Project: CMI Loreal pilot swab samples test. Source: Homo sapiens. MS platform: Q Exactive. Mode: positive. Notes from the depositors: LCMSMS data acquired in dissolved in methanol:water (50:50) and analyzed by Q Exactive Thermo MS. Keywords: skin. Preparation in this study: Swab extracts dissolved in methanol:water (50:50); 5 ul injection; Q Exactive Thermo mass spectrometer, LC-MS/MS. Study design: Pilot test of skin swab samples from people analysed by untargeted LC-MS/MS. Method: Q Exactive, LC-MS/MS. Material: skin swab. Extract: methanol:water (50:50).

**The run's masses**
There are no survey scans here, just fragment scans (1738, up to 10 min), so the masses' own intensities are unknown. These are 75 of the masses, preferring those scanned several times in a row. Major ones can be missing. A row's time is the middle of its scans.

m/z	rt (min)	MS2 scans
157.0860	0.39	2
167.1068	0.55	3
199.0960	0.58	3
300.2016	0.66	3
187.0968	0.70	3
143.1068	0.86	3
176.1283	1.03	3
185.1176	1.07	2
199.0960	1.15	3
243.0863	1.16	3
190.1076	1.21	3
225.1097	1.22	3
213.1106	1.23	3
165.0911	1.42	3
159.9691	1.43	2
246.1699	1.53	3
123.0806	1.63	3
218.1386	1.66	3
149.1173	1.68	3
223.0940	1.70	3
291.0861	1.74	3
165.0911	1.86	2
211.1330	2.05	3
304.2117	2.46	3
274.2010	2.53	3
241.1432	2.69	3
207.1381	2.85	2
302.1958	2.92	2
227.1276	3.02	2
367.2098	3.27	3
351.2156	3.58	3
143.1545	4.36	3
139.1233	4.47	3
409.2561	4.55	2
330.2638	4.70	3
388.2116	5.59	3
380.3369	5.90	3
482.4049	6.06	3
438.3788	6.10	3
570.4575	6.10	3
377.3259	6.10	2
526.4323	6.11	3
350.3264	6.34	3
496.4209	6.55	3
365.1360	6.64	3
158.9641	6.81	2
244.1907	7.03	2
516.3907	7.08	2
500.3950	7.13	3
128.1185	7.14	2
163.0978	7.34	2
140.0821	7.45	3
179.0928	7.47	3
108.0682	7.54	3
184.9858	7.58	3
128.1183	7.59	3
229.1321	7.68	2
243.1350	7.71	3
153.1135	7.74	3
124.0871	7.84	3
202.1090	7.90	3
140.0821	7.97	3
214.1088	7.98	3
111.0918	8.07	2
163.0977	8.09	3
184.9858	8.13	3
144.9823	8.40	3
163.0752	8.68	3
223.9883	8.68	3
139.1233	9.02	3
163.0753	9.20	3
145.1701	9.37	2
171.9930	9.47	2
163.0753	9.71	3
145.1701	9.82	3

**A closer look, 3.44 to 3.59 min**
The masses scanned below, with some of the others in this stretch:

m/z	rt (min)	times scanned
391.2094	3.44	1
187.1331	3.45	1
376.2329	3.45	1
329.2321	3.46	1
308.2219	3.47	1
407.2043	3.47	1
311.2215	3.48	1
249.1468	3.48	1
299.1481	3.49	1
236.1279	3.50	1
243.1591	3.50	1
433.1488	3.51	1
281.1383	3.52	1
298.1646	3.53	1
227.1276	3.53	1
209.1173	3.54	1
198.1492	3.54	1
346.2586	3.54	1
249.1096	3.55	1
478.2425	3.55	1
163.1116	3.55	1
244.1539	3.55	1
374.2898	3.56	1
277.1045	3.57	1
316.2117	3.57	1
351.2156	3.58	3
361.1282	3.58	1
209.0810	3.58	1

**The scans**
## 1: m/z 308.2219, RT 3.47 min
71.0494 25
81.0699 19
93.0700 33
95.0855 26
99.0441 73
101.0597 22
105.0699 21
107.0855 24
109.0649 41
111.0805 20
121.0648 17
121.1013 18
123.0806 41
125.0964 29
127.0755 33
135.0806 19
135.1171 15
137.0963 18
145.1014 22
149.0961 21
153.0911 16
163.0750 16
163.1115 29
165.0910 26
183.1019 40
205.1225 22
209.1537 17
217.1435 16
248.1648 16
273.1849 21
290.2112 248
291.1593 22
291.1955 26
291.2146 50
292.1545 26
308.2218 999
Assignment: Composition C18H30NO3+; not identified further.
Peak formulas, by exact mass:
m/z 71.0494 C4H7O+
m/z 81.0699 C6H9+
m/z 93.0700 C7H9+
m/z 95.0855 C7H11+
m/z 99.0441 C5H7O2+
m/z 101.0597 C5H9O2+
m/z 105.0699 C8H9+
m/z 107.0855 C8H11+
m/z 109.0649 C7H9O+
m/z 111.0805 C7H11O+
m/z 121.0648 C8H9O+
m/z 121.1013 C9H13+
m/z 123.0806 C8H11O+
m/z 125.0964 C8H13O+
m/z 127.0755 C7H11O2+
m/z 135.0806 C9H11O+
m/z 135.1171 C10H15+
m/z 137.0963 C9H13O+
m/z 145.1014 C11H13+
m/z 149.0961 C10H13O+
m/z 153.0911 C9H13O2+
m/z 163.0750 C10H11O2+
m/z 163.1115 C11H15O+
m/z 165.0910 C10H13O2+
m/z 183.1019 C10H15O3+
m/z 205.1225 C13H17O2+
m/z 209.1537 C13H21O2+ (C5H9NO lost)
m/z 248.1648 C15H22NO2+ (C3H8O lost)
m/z 273.1849 C18H25O2+ (H2O + NH3 lost)
m/z 290.2112 C18H28NO2+ (H2O lost)
m/z 291.1955 C18H27O3+ (NH3 lost)
m/z 308.2218 precursor

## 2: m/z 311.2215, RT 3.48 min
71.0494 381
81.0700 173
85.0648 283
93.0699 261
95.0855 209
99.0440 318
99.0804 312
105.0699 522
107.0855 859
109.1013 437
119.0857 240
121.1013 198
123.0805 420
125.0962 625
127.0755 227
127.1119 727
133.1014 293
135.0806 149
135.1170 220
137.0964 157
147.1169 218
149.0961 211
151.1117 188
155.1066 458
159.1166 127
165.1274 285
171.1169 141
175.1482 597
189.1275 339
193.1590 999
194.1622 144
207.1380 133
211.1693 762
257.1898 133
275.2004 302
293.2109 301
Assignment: Composition C18H31O4+; not identified further.
Peak formulas, by exact mass:
m/z 71.0494 C4H7O+
m/z 81.0700 C6H9+
m/z 85.0648 C5H9O+
m/z 93.0699 C7H9+
m/z 95.0855 C7H11+
m/z 99.0440 C5H7O2+
m/z 99.0804 C6H11O+
m/z 105.0699 C8H9+
m/z 107.0855 C8H11+
m/z 109.1013 C8H13+
m/z 119.0857 C9H11+
m/z 121.1013 C9H13+
m/z 123.0805 C8H11O+
m/z 125.0962 C8H13O+
m/z 127.0755 C7H11O2+
m/z 127.1119 C8H15O+
m/z 133.1014 C10H13+
m/z 135.0806 C9H11O+
m/z 135.1170 C10H15+
m/z 137.0964 C9H13O+
m/z 147.1169 C11H15+
m/z 149.0961 C10H13O+
m/z 151.1117 C10H15O+
m/z 155.1066 C9H15O2+
m/z 159.1166 C12H15+
m/z 165.1274 C11H17O+
m/z 171.1169 C13H15+
m/z 175.1482 C13H19+
m/z 193.1590 C13H21O+
m/z 207.1380 C13H19O2+
m/z 211.1693 C13H23O2+
m/z 257.1898 C18H25O+ (3 H2O lost)
m/z 275.2004 C18H27O2+ (2 H2O lost)
m/z 293.2109 C18H29O3+ (H2O lost)

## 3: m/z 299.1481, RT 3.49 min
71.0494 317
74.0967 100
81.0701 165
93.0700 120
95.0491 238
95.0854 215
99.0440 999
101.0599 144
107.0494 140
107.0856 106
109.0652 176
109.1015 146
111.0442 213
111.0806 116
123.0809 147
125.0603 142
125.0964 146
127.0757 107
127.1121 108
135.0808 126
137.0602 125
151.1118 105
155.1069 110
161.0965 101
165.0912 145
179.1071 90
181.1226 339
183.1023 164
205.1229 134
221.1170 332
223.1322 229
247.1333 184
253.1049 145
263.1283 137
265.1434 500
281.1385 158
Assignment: Composition C15H23O6+; not identified further. Another ion of the same compound would help confirm this.
Peak formulas, by exact mass:
m/z 71.0494 C4H7O+
m/z 81.0701 C6H9+
m/z 93.0700 C7H9+
m/z 95.0491 C6H7O+
m/z 95.0854 C7H11+
m/z 99.0440 C5H7O2+
m/z 101.0599 C5H9O2+
m/z 107.0494 C7H7O+
m/z 107.0856 C8H11+
m/z 109.0652 C7H9O+
m/z 109.1015 C8H13+
m/z 111.0442 C6H7O2+
m/z 111.0806 C7H11O+
m/z 123.0809 C8H11O+
m/z 125.0603 C7H9O2+
m/z 125.0964 C8H13O+
m/z 127.0757 C7H11O2+
m/z 127.1121 C8H15O+
m/z 135.0808 C9H11O+
m/z 137.0602 C8H9O2+
m/z 151.1118 C10H15O+
m/z 155.1069 C9H15O2+
m/z 161.0965 C11H13O+
m/z 165.0912 C10H13O2+
m/z 179.1071 C11H15O2+
m/z 181.1226 C11H17O2+
m/z 183.1023 C10H15O3+
m/z 205.1229 C13H17O2+ (C2H6O4 lost)
m/z 221.1170 C13H17O3+ (C2H6O3 lost)
m/z 223.1322 C13H19O3+ (C2H4O3 lost)
m/z 263.1283 C15H19O4+ (2 H2O lost)
m/z 281.1385 C15H21O5+ (H2O lost)

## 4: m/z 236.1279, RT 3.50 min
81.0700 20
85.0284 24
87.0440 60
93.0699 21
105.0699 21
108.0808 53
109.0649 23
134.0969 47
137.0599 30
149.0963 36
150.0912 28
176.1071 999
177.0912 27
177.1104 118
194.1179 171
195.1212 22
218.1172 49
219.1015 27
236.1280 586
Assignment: Composition C13H18NO3+; not identified further.
Peak formulas, by exact mass:
m/z 87.0440 C4H7O2+
m/z 108.0808 C7H10N+
m/z 134.0969 C9H12N+
m/z 176.1071 C11H14NO+ (C2H4O2 lost)
m/z 194.1179 C11H16NO2+ (C2H2O lost)
m/z 218.1172 C13H16NO2+ (H2O lost)
m/z 236.1280 precursor

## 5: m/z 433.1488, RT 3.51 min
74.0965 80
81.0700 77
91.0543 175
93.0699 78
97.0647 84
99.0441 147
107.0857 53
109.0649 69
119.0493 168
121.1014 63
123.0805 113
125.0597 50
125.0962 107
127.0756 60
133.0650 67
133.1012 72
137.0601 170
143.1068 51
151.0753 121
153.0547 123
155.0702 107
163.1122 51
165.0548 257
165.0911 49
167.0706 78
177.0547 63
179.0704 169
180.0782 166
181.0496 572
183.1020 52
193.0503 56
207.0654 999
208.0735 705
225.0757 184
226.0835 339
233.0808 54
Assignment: Ion C22H25O9+, likely [M+H]+ of C22H24O9; structure open.
Peak formulas, by exact mass:
m/z 81.0700 C6H9+
m/z 91.0543 C7H7+
m/z 93.0699 C7H9+
m/z 97.0647 C6H9O+
m/z 99.0441 C5H7O2+
m/z 107.0857 C8H11+
m/z 109.0649 C7H9O+
m/z 119.0493 C8H7O+
m/z 121.1014 C9H13+
m/z 123.0805 C8H11O+
m/z 125.0597 C7H9O2+
m/z 125.0962 C8H13O+
m/z 127.0756 C7H11O2+
m/z 133.0650 C9H9O+
m/z 133.1012 C10H13+
m/z 137.0601 C8H9O2+
m/z 143.1068 C8H15O2+
m/z 151.0753 C9H11O2+
m/z 153.0547 C8H9O3+
m/z 155.0702 C8H11O3+
m/z 163.1122 C11H15O+
m/z 165.0548 C9H9O3+
m/z 165.0911 C10H13O2+
m/z 167.0706 C9H11O3+
m/z 177.0547 C10H9O3+
m/z 179.0704 C10H11O3+
m/z 180.0782 C10H12O3+•
m/z 181.0496 C9H9O4+
m/z 183.1020 C10H15O3+
m/z 193.0503 C10H9O4+
m/z 207.0654 C11H11O4+
m/z 208.0735 C11H12O4+•
m/z 225.0757 C11H13O5+
m/z 226.0835 C11H14O5+•
m/z 233.0808 C13H13O4+
Structure candidates for C22H24O9 [M+H]+, most likely first:
COc1cc(C(C)=O)ccc1OC(CO)C(=O)c1cc(OC)c(OC(C)=O)c(OC)c1 0.12
COc1cc(C(=O)C(CO)Oc2c(OC)cc(C=CC=O)cc2OC)cc(OC)c1O (in silico) 0.11
not listed 0.77

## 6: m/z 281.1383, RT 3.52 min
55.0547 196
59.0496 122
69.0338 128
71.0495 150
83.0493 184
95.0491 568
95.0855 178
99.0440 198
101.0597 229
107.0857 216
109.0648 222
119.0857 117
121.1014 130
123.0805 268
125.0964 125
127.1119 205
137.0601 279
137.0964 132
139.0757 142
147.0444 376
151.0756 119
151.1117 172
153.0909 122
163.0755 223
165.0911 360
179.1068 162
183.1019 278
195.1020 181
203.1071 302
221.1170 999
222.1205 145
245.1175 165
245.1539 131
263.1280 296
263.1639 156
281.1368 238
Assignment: Composition C15H21O5+; not identified further.
Peak formulas, by exact mass:
m/z 55.0547 C4H7+
m/z 59.0496 C3H7O+
m/z 69.0338 C4H5O+
m/z 71.0495 C4H7O+
m/z 83.0493 C5H7O+
m/z 95.0491 C6H7O+
m/z 95.0855 C7H11+
m/z 99.0440 C5H7O2+
m/z 101.0597 C5H9O2+
m/z 107.0857 C8H11+
m/z 109.0648 C7H9O+
m/z 119.0857 C9H11+
m/z 121.1014 C9H13+
m/z 123.0805 C8H11O+
m/z 125.0964 C8H13O+
m/z 127.1119 C8H15O+
m/z 137.0601 C8H9O2+
m/z 137.0964 C9H13O+
m/z 139.0757 C8H11O2+
m/z 147.0444 C9H7O2+
m/z 151.0756 C9H11O2+
m/z 151.1117 C10H15O+
m/z 153.0909 C9H13O2+
m/z 163.0755 C10H11O2+
m/z 165.0911 C10H13O2+
m/z 179.1068 C11H15O2+
m/z 183.1019 C10H15O3+ (C5H6O2 lost)
m/z 195.1020 C11H15O3+ (C4H6O2 lost)
m/z 203.1071 C13H15O2+ (C2H6O3 lost)
m/z 221.1170 C13H17O3+ (C2H4O2 lost)
m/z 245.1175 C15H17O3+ (2 H2O lost)
m/z 263.1280 C15H19O4+ (H2O lost)
m/z 281.1368 precursor

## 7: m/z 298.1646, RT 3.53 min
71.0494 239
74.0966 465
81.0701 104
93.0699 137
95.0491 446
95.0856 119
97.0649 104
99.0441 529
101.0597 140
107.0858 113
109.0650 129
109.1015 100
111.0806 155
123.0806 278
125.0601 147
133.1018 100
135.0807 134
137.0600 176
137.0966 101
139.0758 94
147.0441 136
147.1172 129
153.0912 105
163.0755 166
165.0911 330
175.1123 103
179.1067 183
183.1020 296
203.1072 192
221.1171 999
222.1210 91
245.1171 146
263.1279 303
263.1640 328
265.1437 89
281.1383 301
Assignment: Composition C15H24NO5+; not identified further.
Peak formulas, by exact mass:
m/z 71.0494 C4H7O+
m/z 81.0701 C6H9+
m/z 93.0699 C7H9+
m/z 95.0491 C6H7O+
m/z 95.0856 C7H11+
m/z 97.0649 C6H9O+
m/z 99.0441 C5H7O2+
m/z 101.0597 C5H9O2+
m/z 107.0858 C8H11+
m/z 109.0650 C7H9O+
m/z 109.1015 C8H13+
m/z 111.0806 C7H11O+
m/z 123.0806 C8H11O+
m/z 125.0601 C7H9O2+
m/z 133.1018 C10H13+
m/z 135.0807 C9H11O+
m/z 137.0600 C8H9O2+
m/z 137.0966 C9H13O+
m/z 139.0758 C8H11O2+
m/z 147.0441 C9H7O2+
m/z 147.1172 C11H15+
m/z 153.0912 C9H13O2+
m/z 163.0755 C10H11O2+
m/z 165.0911 C10H13O2+
m/z 175.1123 C12H15O+
m/z 179.1067 C11H15O2+
m/z 183.1020 C10H15O3+
m/z 203.1072 C13H15O2+
m/z 221.1171 C13H17O3+ (C2H7NO2 lost)
m/z 245.1171 C15H17O3+ (2 H2O + NH3 lost)
m/z 263.1279 C15H19O4+ (H2O + NH3 lost)
m/z 281.1383 C15H21O5+ (NH3 lost)

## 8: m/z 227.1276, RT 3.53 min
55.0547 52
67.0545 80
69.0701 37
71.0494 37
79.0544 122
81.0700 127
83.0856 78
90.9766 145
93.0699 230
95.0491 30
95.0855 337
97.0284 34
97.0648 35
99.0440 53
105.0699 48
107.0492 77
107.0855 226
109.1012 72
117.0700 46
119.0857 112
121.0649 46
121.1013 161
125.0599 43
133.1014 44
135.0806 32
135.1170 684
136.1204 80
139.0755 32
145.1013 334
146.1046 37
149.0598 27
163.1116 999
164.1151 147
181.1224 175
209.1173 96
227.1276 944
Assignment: Composition C12H19O4+; not identified further.
Peak formulas, by exact mass:
m/z 55.0547 C4H7+
m/z 67.0545 C5H7+
m/z 79.0544 C6H7+
m/z 81.0700 C6H9+
m/z 83.0856 C6H11+
m/z 93.0699 C7H9+
m/z 95.0855 C7H11+
m/z 99.0440 C5H7O2+
m/z 105.0699 C8H9+
m/z 107.0492 C7H7O+
m/z 107.0855 C8H11+
m/z 109.1012 C8H13+
m/z 117.0700 C9H9+
m/z 119.0857 C9H11+
m/z 121.0649 C8H9O+
m/z 121.1013 C9H13+
m/z 125.0599 C7H9O2+
m/z 133.1014 C10H13+ (C2H6O4 lost)
m/z 135.1170 C10H15+ (C2H4O4 lost)
m/z 145.1013 C11H13+
m/z 163.1116 C11H15O+ (CH2O2 + H2O lost)
m/z 181.1224 C11H17O2+ (CH2O2 lost)
m/z 209.1173 C12H17O3+ (H2O lost)
m/z 227.1276 precursor

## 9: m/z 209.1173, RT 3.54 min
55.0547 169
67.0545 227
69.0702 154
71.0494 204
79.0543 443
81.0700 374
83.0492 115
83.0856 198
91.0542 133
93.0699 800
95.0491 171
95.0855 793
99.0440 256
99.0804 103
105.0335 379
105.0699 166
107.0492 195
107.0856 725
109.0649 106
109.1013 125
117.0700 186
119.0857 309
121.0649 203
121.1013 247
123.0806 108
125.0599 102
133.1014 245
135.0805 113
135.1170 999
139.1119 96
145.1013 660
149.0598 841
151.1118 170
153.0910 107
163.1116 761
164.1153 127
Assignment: Composition C12H17O3+; not identified further.
Peak formulas, by exact mass:
m/z 55.0547 C4H7+
m/z 67.0545 C5H7+
m/z 69.0702 C5H9+
m/z 71.0494 C4H7O+
m/z 79.0543 C6H7+
m/z 81.0700 C6H9+
m/z 83.0492 C5H7O+
m/z 83.0856 C6H11+
m/z 91.0542 C7H7+
m/z 93.0699 C7H9+
m/z 95.0491 C6H7O+
m/z 95.0855 C7H11+
m/z 99.0440 C5H7O2+
m/z 99.0804 C6H11O+
m/z 105.0335 C7H5O+
m/z 105.0699 C8H9+
m/z 107.0492 C7H7O+
m/z 107.0856 C8H11+
m/z 109.0649 C7H9O+
m/z 109.1013 C8H13+
m/z 117.0700 C9H9+ (C3H8O3 lost)
m/z 119.0857 C9H11+ (C3H6O3 lost)
m/z 121.0649 C8H9O+ (C4H8O2 lost)
m/z 121.1013 C9H13+ (C3H4O3 lost)
m/z 123.0806 C8H11O+ (C4H6O2 lost)
m/z 125.0599 C7H9O2+ (C5H8O lost)
m/z 133.1014 C10H13+ (C2H4O3 lost)
m/z 135.0805 C9H11O+ (C3H6O2 lost)
m/z 135.1170 C10H15+ (C2H2O3 lost)
m/z 139.1119 C9H15O+ (C3H2O2 lost)
m/z 145.1013 C11H13+ (CH2O2 + H2O lost)
m/z 149.0598 C9H9O2+ (C3H8O lost)
m/z 151.1118 C10H15O+ (C2H2O2 lost)
m/z 153.0910 C9H13O2+ (C3H4O lost)
m/z 163.1116 C11H15O+ (CH2O2 lost)

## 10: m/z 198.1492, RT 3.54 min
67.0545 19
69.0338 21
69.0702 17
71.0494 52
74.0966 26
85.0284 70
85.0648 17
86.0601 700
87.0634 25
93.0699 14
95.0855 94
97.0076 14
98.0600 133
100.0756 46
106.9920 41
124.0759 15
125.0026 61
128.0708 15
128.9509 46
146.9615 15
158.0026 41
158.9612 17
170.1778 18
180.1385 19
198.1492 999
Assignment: Composition C11H20NO2+; not identified further.
Peak formulas, by exact mass:
m/z 71.0494 C4H7O+
m/z 85.0284 C4H5O2+
m/z 86.0601 C4H8NO+
m/z 95.0855 C7H11+
m/z 98.0600 C5H8NO+
m/z 100.0756 C5H10NO+ (C6H10O lost)
m/z 198.1492 precursor

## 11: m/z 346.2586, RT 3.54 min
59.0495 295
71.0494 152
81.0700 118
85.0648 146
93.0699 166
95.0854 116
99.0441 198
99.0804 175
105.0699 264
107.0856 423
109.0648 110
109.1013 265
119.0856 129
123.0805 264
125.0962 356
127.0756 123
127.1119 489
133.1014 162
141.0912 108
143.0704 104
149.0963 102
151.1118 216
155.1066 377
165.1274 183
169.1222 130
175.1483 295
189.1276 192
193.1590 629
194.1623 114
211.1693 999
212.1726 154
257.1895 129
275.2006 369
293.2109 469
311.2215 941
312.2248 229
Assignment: Ion C18H36NO5+, likely [M+NH4]+ of C18H32O5; structure open.
Peak formulas, by exact mass:
m/z 59.0495 C3H7O+
m/z 71.0494 C4H7O+
m/z 81.0700 C6H9+
m/z 85.0648 C5H9O+
m/z 93.0699 C7H9+
m/z 95.0854 C7H11+
m/z 99.0441 C5H7O2+
m/z 99.0804 C6H11O+
m/z 105.0699 C8H9+
m/z 107.0856 C8H11+
m/z 109.0648 C7H9O+
m/z 109.1013 C8H13+
m/z 119.0856 C9H11+
m/z 123.0805 C8H11O+
m/z 125.0962 C8H13O+
m/z 127.0756 C7H11O2+
m/z 127.1119 C8H15O+
m/z 133.1014 C10H13+
m/z 141.0912 C8H13O2+
m/z 143.0704 C7H11O3+
m/z 149.0963 C10H13O+
m/z 151.1118 C10H15O+
m/z 155.1066 C9H15O2+
m/z 165.1274 C11H17O+
m/z 169.1222 C10H17O2+
m/z 175.1483 C13H19+
m/z 189.1276 C13H17O+
m/z 211.1693 C13H23O2+
m/z 257.1895 C18H25O+
m/z 275.2006 C18H27O2+
m/z 293.2109 C18H29O3+ (2 H2O + NH3 lost)
m/z 311.2215 C18H31O4+ (H2O + NH3 lost)

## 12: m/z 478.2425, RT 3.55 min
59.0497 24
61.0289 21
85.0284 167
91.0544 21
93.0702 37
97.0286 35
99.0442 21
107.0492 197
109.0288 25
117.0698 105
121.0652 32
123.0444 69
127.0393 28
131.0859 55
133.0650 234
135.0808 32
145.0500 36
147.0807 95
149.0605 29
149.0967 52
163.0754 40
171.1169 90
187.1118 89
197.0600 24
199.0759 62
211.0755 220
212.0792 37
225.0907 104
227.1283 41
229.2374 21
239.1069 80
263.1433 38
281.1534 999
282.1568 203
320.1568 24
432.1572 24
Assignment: Ion C25H36NO8+, likely [M+NH4]+ of C25H32O8; structure open.
Peak formulas, by exact mass:
m/z 85.0284 C4H5O2+
m/z 107.0492 C7H7O+
m/z 117.0698 C9H9+
m/z 123.0444 C7H7O2+
m/z 131.0859 C10H11+
m/z 133.0650 C9H9O+
m/z 147.0807 C10H11O+
m/z 149.0967 C10H13O+
m/z 171.1169 C13H15+
m/z 187.1118 C13H15O+
m/z 199.0759 C13H11O2+
m/z 211.0755 C14H11O2+
m/z 225.0907 C15H13O2+
m/z 227.1283 C12H19O4+
m/z 239.1069 C16H15O2+
m/z 281.1534 C19H21O2+

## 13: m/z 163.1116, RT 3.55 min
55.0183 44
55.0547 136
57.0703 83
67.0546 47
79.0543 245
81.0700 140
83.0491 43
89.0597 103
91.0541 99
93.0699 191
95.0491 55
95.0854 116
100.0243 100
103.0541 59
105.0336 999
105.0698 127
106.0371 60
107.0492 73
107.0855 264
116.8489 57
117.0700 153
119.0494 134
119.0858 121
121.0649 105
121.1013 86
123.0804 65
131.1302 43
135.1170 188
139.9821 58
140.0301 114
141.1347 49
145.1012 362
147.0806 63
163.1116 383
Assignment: Composition C11H15O+; not identified further.
Peak formulas, by exact mass:
m/z 55.0183 C3H3O+
m/z 55.0547 C4H7+
m/z 57.0703 C4H9+
m/z 67.0546 C5H7+ (C6H8O lost)
m/z 79.0543 C6H7+ (C5H8O lost)
m/z 81.0700 C6H9+ (C5H6O lost)
m/z 83.0491 C5H7O+ (C6H8 lost)
m/z 91.0541 C7H7+ (C4H8O lost)
m/z 93.0699 C7H9+ (C4H6O lost)
m/z 95.0491 C6H7O+ (C5H8 lost)
m/z 95.0854 C7H11+ (C4H4O lost)
m/z 103.0541 C8H7+ (C3H8O lost)
m/z 105.0336 C7H5O+ (C4H10 lost)
m/z 105.0698 C8H9+ (C3H6O lost)
m/z 107.0492 C7H7O+ (C4H8 lost)
m/z 107.0855 C8H11+ (C3H4O lost)
m/z 117.0700 C9H9+ (C2H6O lost)
m/z 119.0494 C8H7O+ (C3H8 lost)
m/z 119.0858 C9H11+ (C2H4O lost)
m/z 121.0649 C8H9O+ (C3H6 lost)
m/z 121.1013 C9H13+ (C2H2O lost)
m/z 123.0804 C8H11O+ (C3H4 lost)
m/z 135.1170 C10H15+ (CO lost)
m/z 145.1012 C11H13+ (H2O lost)
m/z 147.0806 C10H11O+ (CH4 lost)
m/z 163.1116 precursor

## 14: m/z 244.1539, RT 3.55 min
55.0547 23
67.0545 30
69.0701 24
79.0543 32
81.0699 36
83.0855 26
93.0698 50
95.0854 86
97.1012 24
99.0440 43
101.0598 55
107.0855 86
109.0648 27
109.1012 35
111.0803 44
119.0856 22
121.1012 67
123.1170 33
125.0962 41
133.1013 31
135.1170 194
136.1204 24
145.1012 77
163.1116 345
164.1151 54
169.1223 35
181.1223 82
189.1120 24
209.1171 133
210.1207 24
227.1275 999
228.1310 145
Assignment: Composition C12H22NO4+; not identified further.
Peak formulas, by exact mass:
m/z 93.0698 C7H9+
m/z 95.0854 C7H11+
m/z 99.0440 C5H7O2+
m/z 101.0598 C5H9O2+
m/z 107.0855 C8H11+
m/z 111.0803 C7H11O+
m/z 121.1012 C9H13+
m/z 125.0962 C8H13O+
m/z 135.1170 C10H15+
m/z 145.1012 C11H13+
m/z 163.1116 C11H15O+
m/z 181.1223 C11H17O2+ (CH5NO2 lost)
m/z 209.1171 C12H17O3+ (H2O + NH3 lost)
m/z 227.1275 C12H19O4+ (NH3 lost)

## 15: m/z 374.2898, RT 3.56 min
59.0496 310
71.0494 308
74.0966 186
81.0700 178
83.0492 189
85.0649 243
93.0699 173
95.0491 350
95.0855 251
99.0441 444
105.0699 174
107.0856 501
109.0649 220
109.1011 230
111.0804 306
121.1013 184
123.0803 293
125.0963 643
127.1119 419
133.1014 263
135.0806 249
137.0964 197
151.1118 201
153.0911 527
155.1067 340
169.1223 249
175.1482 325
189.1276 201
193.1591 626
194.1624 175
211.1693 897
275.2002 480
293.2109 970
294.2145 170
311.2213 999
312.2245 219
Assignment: Level 4: C20H40NO5+.
Peak formulas, by exact mass:
m/z 59.0496 C3H7O+
m/z 71.0494 C4H7O+
m/z 81.0700 C6H9+
m/z 83.0492 C5H7O+
m/z 85.0649 C5H9O+
m/z 93.0699 C7H9+
m/z 95.0491 C6H7O+
m/z 95.0855 C7H11+
m/z 99.0441 C5H7O2+
m/z 105.0699 C8H9+
m/z 107.0856 C8H11+
m/z 109.0649 C7H9O+
m/z 109.1011 C8H13+
m/z 111.0804 C7H11O+
m/z 121.1013 C9H13+
m/z 123.0803 C8H11O+
m/z 125.0963 C8H13O+
m/z 127.1119 C8H15O+
m/z 133.1014 C10H13+
m/z 135.0806 C9H11O+
m/z 137.0964 C9H13O+
m/z 151.1118 C10H15O+
m/z 153.0911 C9H13O2+
m/z 155.1067 C9H15O2+
m/z 169.1223 C10H17O2+
m/z 175.1482 C13H19+
m/z 189.1276 C13H17O+
m/z 193.1591 C13H21O+
m/z 211.1693 C13H23O2+
m/z 275.2002 C18H27O2+
m/z 293.2109 C18H29O3+
m/z 311.2213 C18H31O4+

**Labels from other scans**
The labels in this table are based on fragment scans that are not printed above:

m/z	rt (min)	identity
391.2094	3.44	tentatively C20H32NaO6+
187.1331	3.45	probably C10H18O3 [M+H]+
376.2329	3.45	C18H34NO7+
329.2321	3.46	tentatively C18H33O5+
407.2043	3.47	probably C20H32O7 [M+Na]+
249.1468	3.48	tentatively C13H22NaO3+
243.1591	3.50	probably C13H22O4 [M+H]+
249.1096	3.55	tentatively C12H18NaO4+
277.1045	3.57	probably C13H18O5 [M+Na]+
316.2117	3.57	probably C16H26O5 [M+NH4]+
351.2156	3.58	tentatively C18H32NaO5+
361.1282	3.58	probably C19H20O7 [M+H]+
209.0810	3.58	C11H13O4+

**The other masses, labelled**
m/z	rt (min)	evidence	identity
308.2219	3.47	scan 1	C18H30NO3+
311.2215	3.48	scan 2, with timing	probably [M+H-H2O]+ of the molecule that gives 346.2586 (C18H32O5)
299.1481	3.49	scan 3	probably C15H23O6+
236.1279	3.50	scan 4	C13H18NO3+
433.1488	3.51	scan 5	probably C22H24O9 [M+H]+
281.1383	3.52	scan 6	C15H21O5+
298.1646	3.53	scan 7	C15H24NO5+
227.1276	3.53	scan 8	C12H19O4+
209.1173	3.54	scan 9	C12H17O3+
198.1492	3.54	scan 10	C11H20NO2+
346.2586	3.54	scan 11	probably C18H32O5 [M+NH4]+
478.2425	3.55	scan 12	probably C25H32O8 [M+NH4]+
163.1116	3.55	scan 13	C11H15O+
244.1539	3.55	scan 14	C12H22NO4+
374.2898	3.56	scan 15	C20H40NO5+

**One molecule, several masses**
- At 3.54 min, 2 masses probably come from one molecule, C18H32O5: 346.2586 [M+NH4]+ and 311.2215 [M+H-H2O]+.